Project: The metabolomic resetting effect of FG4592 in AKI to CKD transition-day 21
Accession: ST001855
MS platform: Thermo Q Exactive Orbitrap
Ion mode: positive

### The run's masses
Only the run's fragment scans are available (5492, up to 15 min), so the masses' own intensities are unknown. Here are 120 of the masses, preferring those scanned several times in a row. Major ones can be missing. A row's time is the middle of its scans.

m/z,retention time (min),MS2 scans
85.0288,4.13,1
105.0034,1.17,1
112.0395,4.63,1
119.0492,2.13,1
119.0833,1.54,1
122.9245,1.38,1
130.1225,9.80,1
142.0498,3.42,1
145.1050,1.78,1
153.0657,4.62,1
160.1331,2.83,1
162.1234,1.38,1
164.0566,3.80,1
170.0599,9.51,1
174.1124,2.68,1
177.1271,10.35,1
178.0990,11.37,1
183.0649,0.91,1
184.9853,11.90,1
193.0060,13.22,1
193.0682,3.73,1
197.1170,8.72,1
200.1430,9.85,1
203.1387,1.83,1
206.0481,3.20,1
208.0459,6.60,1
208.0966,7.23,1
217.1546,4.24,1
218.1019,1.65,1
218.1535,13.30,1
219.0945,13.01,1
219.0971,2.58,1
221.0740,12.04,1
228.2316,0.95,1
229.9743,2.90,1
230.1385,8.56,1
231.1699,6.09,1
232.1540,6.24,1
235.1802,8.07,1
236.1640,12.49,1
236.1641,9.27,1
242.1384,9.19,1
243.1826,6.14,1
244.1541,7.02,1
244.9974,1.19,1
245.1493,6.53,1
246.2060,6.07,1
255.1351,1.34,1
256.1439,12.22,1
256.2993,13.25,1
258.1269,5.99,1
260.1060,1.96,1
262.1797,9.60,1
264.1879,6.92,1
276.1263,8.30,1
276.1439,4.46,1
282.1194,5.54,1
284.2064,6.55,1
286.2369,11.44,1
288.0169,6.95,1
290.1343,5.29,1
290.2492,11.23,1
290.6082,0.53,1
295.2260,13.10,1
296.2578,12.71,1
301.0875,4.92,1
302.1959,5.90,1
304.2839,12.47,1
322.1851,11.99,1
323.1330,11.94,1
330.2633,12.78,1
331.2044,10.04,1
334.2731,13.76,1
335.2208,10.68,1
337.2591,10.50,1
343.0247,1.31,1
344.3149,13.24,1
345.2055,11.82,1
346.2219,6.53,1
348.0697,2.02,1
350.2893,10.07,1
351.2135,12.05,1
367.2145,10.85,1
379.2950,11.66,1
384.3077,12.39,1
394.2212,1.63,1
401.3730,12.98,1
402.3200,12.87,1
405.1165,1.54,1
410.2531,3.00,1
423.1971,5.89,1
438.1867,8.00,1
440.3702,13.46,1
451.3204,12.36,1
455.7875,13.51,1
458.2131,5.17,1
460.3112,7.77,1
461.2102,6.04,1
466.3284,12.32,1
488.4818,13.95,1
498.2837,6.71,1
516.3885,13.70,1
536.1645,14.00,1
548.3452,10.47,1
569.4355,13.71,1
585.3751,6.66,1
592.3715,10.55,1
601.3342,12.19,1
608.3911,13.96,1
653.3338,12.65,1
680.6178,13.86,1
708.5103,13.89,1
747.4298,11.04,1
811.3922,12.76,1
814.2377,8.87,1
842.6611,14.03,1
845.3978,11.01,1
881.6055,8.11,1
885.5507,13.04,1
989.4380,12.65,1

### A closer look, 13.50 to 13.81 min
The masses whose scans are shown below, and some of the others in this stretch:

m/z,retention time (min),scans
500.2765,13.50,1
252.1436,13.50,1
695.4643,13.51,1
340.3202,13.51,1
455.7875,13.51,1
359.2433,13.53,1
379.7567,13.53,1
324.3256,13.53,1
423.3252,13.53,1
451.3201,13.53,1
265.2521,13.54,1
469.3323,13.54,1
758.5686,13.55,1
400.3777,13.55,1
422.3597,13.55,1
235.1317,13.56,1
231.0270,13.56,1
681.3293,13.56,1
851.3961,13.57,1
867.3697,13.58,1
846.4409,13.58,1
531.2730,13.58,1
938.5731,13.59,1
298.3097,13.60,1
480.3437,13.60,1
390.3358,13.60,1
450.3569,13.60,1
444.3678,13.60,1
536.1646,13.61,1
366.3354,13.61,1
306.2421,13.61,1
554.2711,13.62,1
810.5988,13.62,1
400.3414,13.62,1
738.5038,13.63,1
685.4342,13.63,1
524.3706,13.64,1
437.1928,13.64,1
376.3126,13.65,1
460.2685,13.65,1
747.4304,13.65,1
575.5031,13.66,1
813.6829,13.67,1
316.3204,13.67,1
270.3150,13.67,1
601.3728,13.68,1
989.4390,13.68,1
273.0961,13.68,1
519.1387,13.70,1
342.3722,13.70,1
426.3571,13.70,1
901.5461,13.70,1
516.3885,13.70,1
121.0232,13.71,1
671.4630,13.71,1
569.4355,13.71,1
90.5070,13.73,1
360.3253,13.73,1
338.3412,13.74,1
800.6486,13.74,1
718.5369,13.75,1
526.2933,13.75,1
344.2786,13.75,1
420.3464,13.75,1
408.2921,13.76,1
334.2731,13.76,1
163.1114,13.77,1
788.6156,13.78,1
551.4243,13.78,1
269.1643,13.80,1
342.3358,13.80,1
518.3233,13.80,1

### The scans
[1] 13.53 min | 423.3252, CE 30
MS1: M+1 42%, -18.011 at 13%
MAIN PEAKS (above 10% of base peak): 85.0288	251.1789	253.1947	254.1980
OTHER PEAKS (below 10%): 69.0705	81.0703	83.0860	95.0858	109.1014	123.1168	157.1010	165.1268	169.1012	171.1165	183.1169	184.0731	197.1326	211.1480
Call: Composition C29H43O2+; not identified further.
Annotated peaks: 253.1947 C19H25+; 197.1326 C15H17+; 183.1169 C14H15+; 171.1165 C13H15+; 169.1012 C13H13+; 165.1268 C11H17O+; 157.1010 C12H13+; 123.1168 C9H15+; 109.1014 C8H13+; 95.0858 C7H11+; 85.0288 C4H5O2+; 83.0860 C6H11+; 69.0705 C5H9+

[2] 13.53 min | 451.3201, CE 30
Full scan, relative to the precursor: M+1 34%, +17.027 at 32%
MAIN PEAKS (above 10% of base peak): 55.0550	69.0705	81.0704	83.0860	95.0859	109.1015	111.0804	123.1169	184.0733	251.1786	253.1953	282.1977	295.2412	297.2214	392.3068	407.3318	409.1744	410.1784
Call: Composition C30H43O3+; not identified further.
Annotated peaks: 407.3318 C29H43O+ (loss of CO2); 392.3068 C28H40O+•; 297.2214 C21H29O+; 282.1977 C20H26O+•; 253.1953 C19H25+; 123.1169 C9H15+; 111.0804 C7H11O+; 109.1015 C8H13+; 95.0859 C7H11+; 83.0860 C6H11+; 81.0704 C6H9+; 69.0705 C5H9+; 55.0550 C4H7+

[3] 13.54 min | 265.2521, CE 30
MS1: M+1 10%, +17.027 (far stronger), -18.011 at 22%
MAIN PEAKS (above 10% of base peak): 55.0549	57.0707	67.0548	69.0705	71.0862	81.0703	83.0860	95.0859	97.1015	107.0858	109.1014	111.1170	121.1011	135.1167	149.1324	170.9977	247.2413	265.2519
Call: Likely formula C18H34O2 ([M+H-H2O]+, ion C18H33O+).
Annotated peaks: 265.2519 precursor; 149.1324 C11H17+; 135.1167 C10H15+; 121.1011 C9H13+; 111.1170 C8H15+; 109.1014 C8H13+; 107.0858 C8H11+; 97.1015 C7H13+; 95.0859 C7H11+; 83.0860 C6H11+; 81.0703 C6H9+; 71.0862 C5H11+; 69.0705 C5H9+; 67.0548 C5H7+; 57.0707 C4H9+; 55.0549 C4H7+

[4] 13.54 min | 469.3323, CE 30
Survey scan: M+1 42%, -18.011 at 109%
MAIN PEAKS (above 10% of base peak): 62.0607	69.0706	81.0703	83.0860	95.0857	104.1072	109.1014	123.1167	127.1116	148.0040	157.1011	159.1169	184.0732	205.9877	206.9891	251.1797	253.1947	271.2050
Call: Small ions: 159.1169 C12H15+, 157.1011 C12H13+, 127.1116 C8H15O+, 123.1167 C9H15+, 109.1014 C8H13+, 104.1072 C5H14NO+, 95.0857 C7H11+, 83.0860 C6H11+, 81.0703 C6H9+, 69.0706 C5H9+, 62.0607 C2H8NO+. No formula scored well. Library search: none.

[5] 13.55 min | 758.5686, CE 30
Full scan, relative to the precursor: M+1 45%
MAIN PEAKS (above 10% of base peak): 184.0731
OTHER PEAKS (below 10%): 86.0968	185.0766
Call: Fragments are those of a phosphatidylcholine. Mass fits PC 34:2, C42H80NO8P, as [M+H]+. Sum composition; the individual chains are not resolved.
Annotated peaks: 184.0731 C5H15NO4P+; 86.0968 C5H12N+

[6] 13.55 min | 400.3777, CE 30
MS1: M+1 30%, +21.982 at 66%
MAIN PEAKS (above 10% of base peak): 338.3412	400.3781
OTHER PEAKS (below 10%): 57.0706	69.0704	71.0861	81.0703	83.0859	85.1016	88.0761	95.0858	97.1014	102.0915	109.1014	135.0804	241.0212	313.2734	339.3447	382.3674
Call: Likely formula C24H49NO3 ([M+H]+, ion C24H50NO3+).
Annotated peaks: 400.3781 precursor; 382.3674 C24H48NO2+ (loss of H2O); 338.3412 C22H44NO+ (loss of C2H6O2); 313.2734 C19H37O3+ (loss of C5H13N); 135.0804 C9H11O+; 109.1014 C8H13+; 102.0915 C5H12NO+; 97.1014 C7H13+; 95.0858 C7H11+; 88.0761 C4H10NO+; 85.1016 C6H13+; 83.0859 C6H11+; 81.0703 C6H9+; 71.0861 C5H11+; 69.0704 C5H9+; 57.0706 C4H9+

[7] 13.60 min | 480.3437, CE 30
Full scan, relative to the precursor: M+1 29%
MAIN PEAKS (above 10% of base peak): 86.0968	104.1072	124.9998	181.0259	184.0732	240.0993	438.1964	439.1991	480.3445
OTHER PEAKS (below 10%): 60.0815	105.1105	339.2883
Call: Likely formula C24H50NO6P ([M+H]+, ion C24H51NO6P+).
Annotated peaks: 480.3445 precursor; 240.0993 C8H19NO5P+; 184.0732 C5H15NO4P+; 181.0259 C5H10O5P+; 124.9998 C2H6O4P+; 104.1072 C5H14NO+; 86.0968 C5H12N+; 60.0815 C3H10N+

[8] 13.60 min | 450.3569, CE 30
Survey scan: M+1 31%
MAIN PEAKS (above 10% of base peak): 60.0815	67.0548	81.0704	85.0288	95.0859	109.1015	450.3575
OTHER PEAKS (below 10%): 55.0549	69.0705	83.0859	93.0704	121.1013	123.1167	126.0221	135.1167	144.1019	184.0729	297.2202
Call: Composition C27H48NO4+; not identified further.
Annotated peaks: 450.3575 precursor; 144.1019 C7H14NO2+; 123.1167 C9H15+; 109.1015 C8H13+; 95.0859 C7H11+; 85.0288 C4H5O2+; 83.0859 C6H11+; 81.0704 C6H9+; 69.0705 C5H9+; 67.0548 C5H7+; 60.0815 C3H10N+

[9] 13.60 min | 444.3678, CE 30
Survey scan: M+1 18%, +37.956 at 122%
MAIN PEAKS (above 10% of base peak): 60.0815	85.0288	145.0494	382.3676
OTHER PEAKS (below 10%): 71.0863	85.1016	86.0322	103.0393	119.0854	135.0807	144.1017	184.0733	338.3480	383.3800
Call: acylcarnitine; CAR 18:0;O; C25H49NO5; [M+H]+. Only the carbons, unsaturation and extra oxygens of the chain are known.
Annotated peaks: 382.3676 C24H48NO2+ (loss of CH2O3); 145.0494 C6H9O4+; 85.0288 C4H5O2+; 60.0815 C3H10N+

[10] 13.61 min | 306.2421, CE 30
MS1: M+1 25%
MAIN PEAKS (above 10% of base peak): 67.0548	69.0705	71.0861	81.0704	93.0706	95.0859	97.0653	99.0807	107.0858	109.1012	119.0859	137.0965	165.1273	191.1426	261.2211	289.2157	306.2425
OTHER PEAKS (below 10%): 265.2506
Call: Tentative composition C19H32NO2+.
Annotated peaks: 306.2425 precursor; 261.2211 C18H29O+ (loss of CH3NO); 191.1426 C13H19O+; 165.1273 C11H17O+; 137.0965 C9H13O+; 119.0859 C9H11+; 109.1012 C8H13+; 107.0858 C8H11+; 99.0807 C6H11O+; 97.0653 C6H9O+; 95.0859 C7H11+; 93.0706 C7H9+; 81.0704 C6H9+; 71.0861 C5H11+; 69.0705 C5H9+; 67.0548 C5H7+

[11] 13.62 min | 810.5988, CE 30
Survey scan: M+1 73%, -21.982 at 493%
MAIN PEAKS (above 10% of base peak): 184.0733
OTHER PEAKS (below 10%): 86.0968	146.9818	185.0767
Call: Likely formula C46H84NO8P ([M+H]+, ion C46H85NO8P+). Likely class: Glycerophospholipids.
Annotated peaks: 184.0733 C5H15NO4P+; 86.0968 C5H12N+

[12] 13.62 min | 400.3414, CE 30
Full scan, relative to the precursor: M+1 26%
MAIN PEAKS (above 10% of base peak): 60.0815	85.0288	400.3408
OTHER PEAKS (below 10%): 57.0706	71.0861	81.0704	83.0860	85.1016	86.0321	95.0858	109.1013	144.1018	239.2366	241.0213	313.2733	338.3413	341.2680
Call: Composition C23H46NO4+; not identified further. Likely class: Fatty Acyls.
Annotated peaks: 400.3408 precursor; 338.3413 C22H44NO+ (loss of CH2O3); 95.0858 C7H11+; 85.1016 C6H13+; 85.0288 C4H5O2+; 71.0861 C5H11+; 60.0815 C3H10N+; 57.0706 C4H9+

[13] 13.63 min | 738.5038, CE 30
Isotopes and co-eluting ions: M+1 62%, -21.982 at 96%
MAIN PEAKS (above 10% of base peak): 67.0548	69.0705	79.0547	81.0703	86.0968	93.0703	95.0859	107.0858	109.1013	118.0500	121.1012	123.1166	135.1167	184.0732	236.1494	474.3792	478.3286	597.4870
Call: Composition C41H73NO8P+; not identified further.
Annotated peaks: 478.3286 C24H49NO6P+; 236.1494 C10H22NO5+; 184.0732 C5H15NO4P+; 135.1167 C10H15+; 123.1166 C9H15+; 121.1012 C9H13+; 118.0500 C4H8NO3+; 109.1013 C8H13+; 107.0858 C8H11+; 95.0859 C7H11+; 93.0703 C7H9+; 86.0968 C5H12N+; 81.0703 C6H9+; 79.0547 C6H7+; 69.0705 C5H9+; 67.0548 C5H7+

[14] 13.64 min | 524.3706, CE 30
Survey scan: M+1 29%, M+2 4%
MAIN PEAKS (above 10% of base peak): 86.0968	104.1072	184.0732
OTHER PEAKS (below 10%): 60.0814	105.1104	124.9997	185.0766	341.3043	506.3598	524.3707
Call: Level 3: LPC 18:0 | C26H54NO7P | [M+H]+.
Annotated peaks: 524.3707 precursor; 506.3598 C26H53NO6P+ (loss of H2O); 184.0732 C5H15NO4P+; 104.1072 C5H14NO+; 86.0968 C5H12N+

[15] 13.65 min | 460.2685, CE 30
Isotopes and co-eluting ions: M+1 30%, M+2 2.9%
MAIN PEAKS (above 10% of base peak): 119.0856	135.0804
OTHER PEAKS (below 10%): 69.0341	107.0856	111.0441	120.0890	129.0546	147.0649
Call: The ion is best explained as C26H38NO6+.
Annotated peaks: 135.0804 C9H11O+; 129.0546 C6H9O3+; 119.0856 C9H11+; 69.0341 C4H5O+

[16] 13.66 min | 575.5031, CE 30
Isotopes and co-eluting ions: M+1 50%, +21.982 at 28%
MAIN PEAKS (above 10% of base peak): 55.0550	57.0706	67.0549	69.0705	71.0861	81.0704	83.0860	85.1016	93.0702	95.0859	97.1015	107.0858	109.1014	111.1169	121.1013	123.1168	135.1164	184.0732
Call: Likely formula C37H68O5 ([M+H-H2O]+, ion C37H67O4+). Likely class: Glycerolipids.
Annotated peaks: 135.1164 C10H15+; 123.1168 C9H15+; 121.1013 C9H13+; 111.1169 C8H15+; 109.1014 C8H13+; 107.0858 C8H11+; 97.1015 C7H13+; 95.0859 C7H11+; 93.0702 C7H9+; 85.1016 C6H13+; 83.0860 C6H11+; 81.0704 C6H9+; 71.0861 C5H11+; 69.0705 C5H9+; 67.0549 C5H7+; 57.0706 C4H9+; 55.0550 C4H7+

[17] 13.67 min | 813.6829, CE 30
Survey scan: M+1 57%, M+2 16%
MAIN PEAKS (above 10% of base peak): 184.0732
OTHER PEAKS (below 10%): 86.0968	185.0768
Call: sphingomyelin; SM 42:2;O2; C47H93N2O6P; [M+H]+.
Annotated peaks: 184.0732 C5H15NO4P+; 86.0968 C5H12N+

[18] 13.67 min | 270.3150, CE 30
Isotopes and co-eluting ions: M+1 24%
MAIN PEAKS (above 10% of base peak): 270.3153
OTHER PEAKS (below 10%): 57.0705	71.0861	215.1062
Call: Composition C18H40N+; not identified further.
Annotated peaks: 270.3153 precursor; 71.0861 C5H11+; 57.0705 C4H9+

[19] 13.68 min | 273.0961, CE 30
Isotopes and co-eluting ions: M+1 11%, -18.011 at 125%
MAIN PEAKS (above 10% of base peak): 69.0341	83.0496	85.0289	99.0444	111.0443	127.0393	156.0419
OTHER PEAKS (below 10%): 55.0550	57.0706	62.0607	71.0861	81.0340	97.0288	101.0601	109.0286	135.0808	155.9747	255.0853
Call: Composition C12H17O7+; not identified further.
Annotated peaks: 156.0419 C7H8O4+•; 127.0393 C6H7O3+; 111.0443 C6H7O2+; 109.0286 C6H5O2+; 99.0444 C5H7O2+; 97.0288 C5H5O2+; 85.0289 C4H5O2+; 83.0496 C5H7O+; 81.0340 C5H5O+; 71.0861 C5H11+; 69.0341 C4H5O+; 57.0706 C4H9+; 55.0550 C4H7+

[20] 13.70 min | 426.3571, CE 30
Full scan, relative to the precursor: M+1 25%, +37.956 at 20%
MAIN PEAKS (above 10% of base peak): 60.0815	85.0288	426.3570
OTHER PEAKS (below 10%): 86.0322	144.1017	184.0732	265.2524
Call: Composition C25H48NO4+; not identified further. Likely class: Fatty Acyls.
Annotated peaks: 426.3570 precursor; 85.0288 C4H5O2+; 60.0815 C3H10N+

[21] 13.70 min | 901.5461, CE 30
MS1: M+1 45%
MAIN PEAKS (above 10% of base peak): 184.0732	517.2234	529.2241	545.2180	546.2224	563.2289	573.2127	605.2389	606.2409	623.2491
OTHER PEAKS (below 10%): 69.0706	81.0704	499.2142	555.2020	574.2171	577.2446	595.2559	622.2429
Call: Likely formula C55H72N4O7 ([M+H]+, ion C55H73N4O7+).
Annotated peaks: 623.2491 C35H35N4O7+; 605.2389 C35H33N4O6+; 595.2559 C34H35N4O6+; 577.2446 C34H33N4O5+; 573.2127 C34H29N4O5+; 563.2289 C33H31N4O5+; 545.2180 C33H29N4O4+; 81.0704 C6H9+; 69.0706 C5H9+

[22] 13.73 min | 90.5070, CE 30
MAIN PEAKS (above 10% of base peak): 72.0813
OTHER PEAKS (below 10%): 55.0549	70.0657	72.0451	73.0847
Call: No formula scored well. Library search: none. The spectrum may be mixed.

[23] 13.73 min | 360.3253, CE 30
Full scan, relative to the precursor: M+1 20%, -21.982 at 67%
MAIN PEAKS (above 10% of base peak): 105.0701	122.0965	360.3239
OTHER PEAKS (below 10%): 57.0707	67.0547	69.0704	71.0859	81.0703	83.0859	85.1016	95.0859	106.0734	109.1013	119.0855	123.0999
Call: Likely formula C24H41NO ([M+H]+, ion C24H42NO+).
Annotated peaks: 360.3239 precursor; 122.0965 C8H12N+; 105.0701 C8H9+; 95.0859 C7H11+; 85.1016 C6H13+; 81.0703 C6H9+; 71.0859 C5H11+; 69.0704 C5H9+; 67.0547 C5H7+; 57.0707 C4H9+

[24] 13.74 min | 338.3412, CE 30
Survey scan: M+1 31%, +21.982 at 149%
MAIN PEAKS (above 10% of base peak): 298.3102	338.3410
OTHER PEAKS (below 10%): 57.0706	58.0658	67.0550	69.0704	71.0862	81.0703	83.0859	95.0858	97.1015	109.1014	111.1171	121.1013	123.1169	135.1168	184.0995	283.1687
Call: Composition C22H44NO+; not identified further.
Annotated peaks: 338.3410 precursor; 298.3102 C19H40NO+ (loss of C3H4); 109.1014 C8H13+; 97.1015 C7H13+; 95.0858 C7H11+; 83.0859 C6H11+; 81.0703 C6H9+; 69.0704 C5H9+; 58.0658 C3H8N+

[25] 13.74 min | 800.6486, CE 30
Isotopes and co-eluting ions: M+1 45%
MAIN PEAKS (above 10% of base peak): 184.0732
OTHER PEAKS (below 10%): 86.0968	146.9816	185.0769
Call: Probably PC O-38:2, C46H90NO7P, as [M+H]+.
Annotated peaks: 184.0732 C5H15NO4P+; 86.0968 C5H12N+

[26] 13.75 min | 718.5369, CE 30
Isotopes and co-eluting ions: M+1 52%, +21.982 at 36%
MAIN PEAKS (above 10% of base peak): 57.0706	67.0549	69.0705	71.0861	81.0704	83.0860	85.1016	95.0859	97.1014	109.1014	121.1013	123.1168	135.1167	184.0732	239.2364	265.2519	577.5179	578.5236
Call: Composition C39H77NO8P+; not identified further.
Annotated peaks: 184.0732 C5H15NO4P+; 135.1167 C10H15+; 123.1168 C9H15+; 121.1013 C9H13+; 109.1014 C8H13+; 97.1014 C7H13+; 95.0859 C7H11+; 85.1016 C6H13+; 83.0860 C6H11+; 81.0704 C6H9+; 71.0861 C5H11+; 69.0705 C5H9+; 67.0549 C5H7+; 57.0706 C4H9+

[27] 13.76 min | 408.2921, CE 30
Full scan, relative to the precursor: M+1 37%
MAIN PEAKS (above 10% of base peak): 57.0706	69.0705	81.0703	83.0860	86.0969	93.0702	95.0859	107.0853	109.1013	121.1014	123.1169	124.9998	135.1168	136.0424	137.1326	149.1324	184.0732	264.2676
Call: Small ions: 149.1324 C11H17+, 137.1326 C10H17+, 135.1168 C10H15+, 123.1169 C9H15+, 121.1014 C9H13+, 109.1013 C8H13+, 107.0853 C8H11+, 95.0859 C7H11+, 93.0702 C7H9+, 86.0969 C5H12N+, 83.0860 C6H11+, 81.0703 C6H9+, 69.0705 C5H9+. No formula scored well. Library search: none.

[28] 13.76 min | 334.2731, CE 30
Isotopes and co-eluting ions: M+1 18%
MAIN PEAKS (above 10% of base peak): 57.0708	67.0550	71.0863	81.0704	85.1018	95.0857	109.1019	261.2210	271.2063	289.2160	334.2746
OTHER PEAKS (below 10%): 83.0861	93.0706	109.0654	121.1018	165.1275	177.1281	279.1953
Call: Likely formula C21H32O2 ([M+NH4]+, ion C21H36NO2+).
Annotated peaks: 334.2746 precursor; 289.2160 C19H29O2+ (loss of C2H7N); 271.2063 C19H27O+; 261.2210 C18H29O+ (loss of C3H7NO); 177.1281 C12H17O+; 165.1275 C11H17O+; 121.1018 C9H13+; 109.1019 C8H13+; 109.0654 C7H9O+; 95.0857 C7H11+; 93.0706 C7H9+; 85.1018 C6H13+; 83.0861 C6H11+; 81.0704 C6H9+; 71.0863 C5H11+; 67.0550 C5H7+; 57.0708 C4H9+

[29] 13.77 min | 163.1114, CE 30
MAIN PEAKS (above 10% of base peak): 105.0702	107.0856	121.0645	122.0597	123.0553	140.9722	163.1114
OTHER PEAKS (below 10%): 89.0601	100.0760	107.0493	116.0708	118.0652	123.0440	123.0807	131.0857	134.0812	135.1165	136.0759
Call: Tentative composition C11H15O+. The spectrum may be mixed.

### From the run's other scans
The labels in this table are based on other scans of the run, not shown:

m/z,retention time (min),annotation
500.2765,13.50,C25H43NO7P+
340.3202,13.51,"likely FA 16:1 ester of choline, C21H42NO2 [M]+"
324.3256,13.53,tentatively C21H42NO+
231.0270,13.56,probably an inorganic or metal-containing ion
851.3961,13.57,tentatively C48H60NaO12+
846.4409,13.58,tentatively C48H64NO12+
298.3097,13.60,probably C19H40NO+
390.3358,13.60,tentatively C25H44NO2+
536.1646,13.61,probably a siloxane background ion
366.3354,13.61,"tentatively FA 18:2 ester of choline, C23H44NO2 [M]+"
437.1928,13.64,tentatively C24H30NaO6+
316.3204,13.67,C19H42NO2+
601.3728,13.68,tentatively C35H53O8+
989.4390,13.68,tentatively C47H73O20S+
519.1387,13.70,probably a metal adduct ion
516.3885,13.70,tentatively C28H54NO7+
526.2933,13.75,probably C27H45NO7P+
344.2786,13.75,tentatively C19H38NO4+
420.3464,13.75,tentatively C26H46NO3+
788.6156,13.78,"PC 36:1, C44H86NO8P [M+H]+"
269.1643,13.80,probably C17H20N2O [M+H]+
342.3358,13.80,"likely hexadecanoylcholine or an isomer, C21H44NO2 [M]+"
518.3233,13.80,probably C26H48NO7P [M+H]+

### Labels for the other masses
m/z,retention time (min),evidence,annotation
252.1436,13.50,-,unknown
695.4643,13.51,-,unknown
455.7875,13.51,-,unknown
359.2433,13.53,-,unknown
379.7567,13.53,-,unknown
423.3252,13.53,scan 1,C29H43O2+
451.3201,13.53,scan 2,C30H43O3+
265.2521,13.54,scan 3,probably C18H34O2 [M+H-H2O]+
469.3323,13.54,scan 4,unknown
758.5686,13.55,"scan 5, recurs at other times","PC 34:2, C42H80NO8P [M+H]+ (perhaps background, or a peak's tail)"
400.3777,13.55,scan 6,probably C24H49NO3 [M+H]+
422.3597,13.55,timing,probably [M+Na]+ of the molecule that gives 400.3777 (C24H49NO3)
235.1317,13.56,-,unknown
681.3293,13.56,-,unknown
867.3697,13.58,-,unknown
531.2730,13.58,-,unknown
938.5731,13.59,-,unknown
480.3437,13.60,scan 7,probably C24H50NO6P [M+H]+
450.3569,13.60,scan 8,C27H48NO4+
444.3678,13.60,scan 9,"CAR 18:0;O, C25H49NO5 [M+H]+"
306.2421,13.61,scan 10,tentatively C19H32NO2+
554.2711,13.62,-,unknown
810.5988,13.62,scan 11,probably C46H84NO8P [M+H]+
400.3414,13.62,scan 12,C23H46NO4+
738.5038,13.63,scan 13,C41H73NO8P+
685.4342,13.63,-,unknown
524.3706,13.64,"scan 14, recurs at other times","LPC 18:0, C26H54NO7P [M+H]+ (perhaps background, or a peak's tail)"
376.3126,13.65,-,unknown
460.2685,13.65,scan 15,C26H38NO6+
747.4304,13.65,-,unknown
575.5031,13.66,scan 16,probably C37H68O5 [M+H-H2O]+
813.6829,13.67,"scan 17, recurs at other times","SM 42:2;O2, C47H93N2O6P [M+H]+ (perhaps background, or a peak's tail)"
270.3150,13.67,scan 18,C18H40N+
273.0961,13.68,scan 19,C12H17O7+
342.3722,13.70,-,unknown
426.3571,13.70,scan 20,C25H48NO4+
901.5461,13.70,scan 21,probably C55H72N4O7 [M+H]+
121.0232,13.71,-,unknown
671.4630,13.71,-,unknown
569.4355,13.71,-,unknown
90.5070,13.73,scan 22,unknown
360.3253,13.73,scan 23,probably C24H41NO [M+H]+
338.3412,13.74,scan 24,C22H44NO+
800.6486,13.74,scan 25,"likely PC O-38:2, C46H90NO7P [M+H]+"
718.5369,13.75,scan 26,C39H77NO8P+
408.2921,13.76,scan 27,unknown
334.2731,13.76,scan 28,probably C21H32O2 [M+NH4]+
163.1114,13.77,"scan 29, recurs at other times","tentatively C11H15O+ (the spectrum may be mixed) (perhaps background, or a peak's tail)"
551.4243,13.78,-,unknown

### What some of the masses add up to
- At 13.55 min, 2 masses probably come from one molecule, C24H49NO3: 400.3777 [M+H]+ and 422.3597 [M+Na]+.